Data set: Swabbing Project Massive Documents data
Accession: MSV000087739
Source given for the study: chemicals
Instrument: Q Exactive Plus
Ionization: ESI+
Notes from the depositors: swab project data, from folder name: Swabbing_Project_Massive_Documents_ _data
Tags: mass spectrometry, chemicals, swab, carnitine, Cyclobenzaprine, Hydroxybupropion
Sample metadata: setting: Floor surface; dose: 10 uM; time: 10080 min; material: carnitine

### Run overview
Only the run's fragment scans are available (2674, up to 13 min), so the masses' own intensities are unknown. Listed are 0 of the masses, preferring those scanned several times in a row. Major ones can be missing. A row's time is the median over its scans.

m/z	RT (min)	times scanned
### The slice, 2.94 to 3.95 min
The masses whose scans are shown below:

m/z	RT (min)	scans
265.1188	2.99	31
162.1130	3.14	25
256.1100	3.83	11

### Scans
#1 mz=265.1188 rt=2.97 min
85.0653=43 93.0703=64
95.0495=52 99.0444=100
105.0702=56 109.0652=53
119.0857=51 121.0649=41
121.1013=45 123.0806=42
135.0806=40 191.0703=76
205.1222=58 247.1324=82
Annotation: [M+H]+ of C13H16N2O4, probably Phenylacetylglutamine, NC(=O)CCC(NC(=O)Cc1ccccc1)C(=O)O. This scan alone may not settle the call. Confidence 0.75.
Ranked candidates for C13H16N2O4 [M+H]+:
- Phenylacetylglutamine, NC(=O)CCC(NC(=O)Cc1ccccc1)C(=O)O, p=75%
- other, p=25%
Peak formulas, by exact mass:
- 85.0653 C5H9O+
- 93.0703 C7H9+ (piece *Cc1ccccc1)
- 95.0495 C6H7O+
- 99.0444 C5H7O2+
- 105.0702 C8H9+
- 109.0652 C7H9O+
- 119.0857 C9H11+
- 121.0649 C8H9O+ (piece *C(=O)Cc1ccccc1)
- 135.0806 C9H11O+
- 191.0703 C11H11O3+ (C2H6N2O lost)

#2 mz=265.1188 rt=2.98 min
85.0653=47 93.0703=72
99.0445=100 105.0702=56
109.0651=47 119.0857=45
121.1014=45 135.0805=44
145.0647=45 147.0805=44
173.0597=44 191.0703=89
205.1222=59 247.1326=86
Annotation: [M+H]+ of C13H16N2O4, probably Phenylacetylglutamine, NC(=O)CCC(NC(=O)Cc1ccccc1)C(=O)O. This scan alone may not settle the call. Confidence 0.75.
Ranked candidates for C13H16N2O4 [M+H]+:
- Phenylacetylglutamine, NC(=O)CCC(NC(=O)Cc1ccccc1)C(=O)O, p=75%
- other, p=25%
Peak formulas, by exact mass:
- 85.0653 C5H9O+
- 93.0703 C7H9+ (piece *Cc1ccccc1)
- 99.0445 C5H7O2+
- 105.0702 C8H9+
- 109.0651 C7H9O+
- 119.0857 C9H11+
- 135.0805 C9H11O+
- 145.0647 C10H9O+
- 147.0805 C10H11O+
- 173.0597 C11H9O2+ (C2H8N2O2 lost)
- 191.0703 C11H11O3+ (C2H6N2O lost)

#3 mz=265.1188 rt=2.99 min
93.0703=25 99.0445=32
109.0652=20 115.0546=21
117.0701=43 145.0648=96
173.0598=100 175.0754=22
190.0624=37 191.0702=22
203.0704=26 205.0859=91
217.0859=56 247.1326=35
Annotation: Ion formula probably C13H17N2O4+. Confidence 0.60.
Peak formulas, by exact mass:
- 93.0703 C7H9+
- 99.0445 C5H7O2+
- 109.0652 C7H9O+
- 115.0546 C9H7+
- 117.0701 C9H9+
- 145.0648 C10H9O+
- 173.0598 C11H9O2+ (C2H8N2O2 lost)
- 175.0754 C11H11O2+ (C2H6N2O2 lost)
- 190.0624 C11H10O3+•
- 191.0702 C11H11O3+ (C2H6N2O lost)
- 203.0704 C12H11O3+ (CH6N2O lost)
- 205.0859 C12H13O3+ (CH4N2O lost)

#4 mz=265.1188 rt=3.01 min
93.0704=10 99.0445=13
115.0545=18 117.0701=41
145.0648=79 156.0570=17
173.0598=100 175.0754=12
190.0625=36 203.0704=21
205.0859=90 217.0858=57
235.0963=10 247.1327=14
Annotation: C13H17N2O4+; most likely C13H16N2O4 as [M+H]+. No structure assigned. Confidence 0.75.
Peak formulas, by exact mass:
- 93.0704 C7H9+
- 99.0445 C5H7O2+
- 115.0545 C9H7+
- 117.0701 C9H9+
- 145.0648 C10H9O+
- 156.0570 C11H8O+•
- 173.0598 C11H9O2+ (C2H8N2O2 lost)
- 175.0754 C11H11O2+ (C2H6N2O2 lost)
- 190.0625 C11H10O3+•
- 203.0704 C12H11O3+ (CH6N2O lost)
- 205.0859 C12H13O3+ (CH4N2O lost)

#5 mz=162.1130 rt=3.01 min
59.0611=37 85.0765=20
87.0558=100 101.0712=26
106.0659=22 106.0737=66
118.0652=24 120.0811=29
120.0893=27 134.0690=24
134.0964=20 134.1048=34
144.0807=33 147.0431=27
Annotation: Ion formula probably C7H16NO3+. Much of the strong signal is not assigned to this ion.

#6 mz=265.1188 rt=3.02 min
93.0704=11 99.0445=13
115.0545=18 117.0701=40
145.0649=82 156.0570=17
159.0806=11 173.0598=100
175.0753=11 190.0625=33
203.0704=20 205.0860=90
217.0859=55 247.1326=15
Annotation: C13H17N2O4+; most likely C13H16N2O4 as [M+H]+. No structure assigned. Confidence 0.75.
Peak formulas, by exact mass:
- 93.0704 C7H9+
- 99.0445 C5H7O2+
- 115.0545 C9H7+
- 117.0701 C9H9+
- 145.0649 C10H9O+
- 156.0570 C11H8O+•
- 159.0806 C11H11O+
- 173.0598 C11H9O2+ (C2H8N2O2 lost)
- 175.0753 C11H11O2+ (C2H6N2O2 lost)
- 190.0625 C11H10O3+•
- 203.0704 C12H11O3+ (CH6N2O lost)
- 205.0860 C12H13O3+ (CH4N2O lost)

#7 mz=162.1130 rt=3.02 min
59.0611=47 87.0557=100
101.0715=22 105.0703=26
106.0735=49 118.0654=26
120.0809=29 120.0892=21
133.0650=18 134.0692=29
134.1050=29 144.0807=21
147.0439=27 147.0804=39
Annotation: Ion formula C7H16NO3+; adduct and structure open. Much of the strong signal is not assigned to this ion.

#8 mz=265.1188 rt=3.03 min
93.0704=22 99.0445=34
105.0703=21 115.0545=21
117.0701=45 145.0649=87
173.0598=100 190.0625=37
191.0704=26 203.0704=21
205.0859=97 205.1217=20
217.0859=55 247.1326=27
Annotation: Ion formula probably C13H17N2O4+. Confidence 0.60.
Peak formulas, by exact mass:
- 93.0704 C7H9+
- 99.0445 C5H7O2+
- 105.0703 C8H9+
- 115.0545 C9H7+
- 117.0701 C9H9+
- 145.0649 C10H9O+
- 173.0598 C11H9O2+ (C2H8N2O2 lost)
- 190.0625 C11H10O3+•
- 191.0704 C11H11O3+ (C2H6N2O lost)
- 203.0704 C12H11O3+ (CH6N2O lost)
- 205.0859 C12H13O3+ (CH4N2O lost)

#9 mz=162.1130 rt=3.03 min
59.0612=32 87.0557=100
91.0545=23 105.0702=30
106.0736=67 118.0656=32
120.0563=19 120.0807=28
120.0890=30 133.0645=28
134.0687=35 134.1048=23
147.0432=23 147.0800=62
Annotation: Ion formula C7H16NO3+; adduct and structure open. Much of the strong signal is not assigned to this ion.

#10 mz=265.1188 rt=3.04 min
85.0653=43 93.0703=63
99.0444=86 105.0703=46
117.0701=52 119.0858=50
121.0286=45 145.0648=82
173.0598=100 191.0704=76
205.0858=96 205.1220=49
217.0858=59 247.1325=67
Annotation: Ion formula probably C13H17N2O4+. Confidence 0.60.
Peak formulas, by exact mass:
- 85.0653 C5H9O+
- 93.0703 C7H9+
- 99.0444 C5H7O2+
- 105.0703 C8H9+
- 117.0701 C9H9+
- 119.0858 C9H11+
- 121.0286 C7H5O2+
- 145.0648 C10H9O+
- 173.0598 C11H9O2+ (C2H8N2O2 lost)
- 191.0704 C11H11O3+ (C2H6N2O lost)
- 205.0858 C12H13O3+ (CH4N2O lost)

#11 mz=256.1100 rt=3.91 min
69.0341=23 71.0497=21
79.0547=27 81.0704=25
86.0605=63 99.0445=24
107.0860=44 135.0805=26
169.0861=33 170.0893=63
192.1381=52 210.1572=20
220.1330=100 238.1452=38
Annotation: Ion formula probably C13H19ClNO2+. This spectrum alone may not be enough to confirm it. Confidence 0.52.
Ranked candidates for C13H18ClNO2 [M+H]+:
- Radafaxine, CC1NC(C)(C)COC1(O)c1cccc(Cl)c1, p=17%
- hydroxybupropion, CC(NC(C)(C)CO)C(=O)c1cccc(Cl)c1, p=3%
- 2-(4-chlorophenyl)-3,5,5-trimethylmorpholin-2-ol, CC1NC(C)(C)COC1(O)c1ccc(Cl)cc1, p=3%
- other, p=77%
Peak formulas, by exact mass:
- 69.0341 C4H5O+
- 71.0497 C4H7O+
- 79.0547 C6H7+
- 81.0704 C6H9+
- 86.0605 C4H8NO+
- 99.0445 C5H7O2+
- 107.0860 C8H11+
- 135.0805 C9H11O+
- 192.1381 C12H18NO+ (CHClO lost)
- 220.1330 C13H18NO2+ (HCl lost)

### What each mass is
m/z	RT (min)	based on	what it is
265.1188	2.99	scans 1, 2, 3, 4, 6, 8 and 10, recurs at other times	likely Phenylacetylglutamine, C13H16N2O4 [M+H]+ (perhaps background, or a peak's tail)
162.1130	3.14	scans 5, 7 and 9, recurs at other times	tentatively C7H16NO3+ (the spectrum may be mixed) (perhaps background, or a peak's tail)
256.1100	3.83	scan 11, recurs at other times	tentatively C13H19ClNO2+ (perhaps background, or a peak's tail)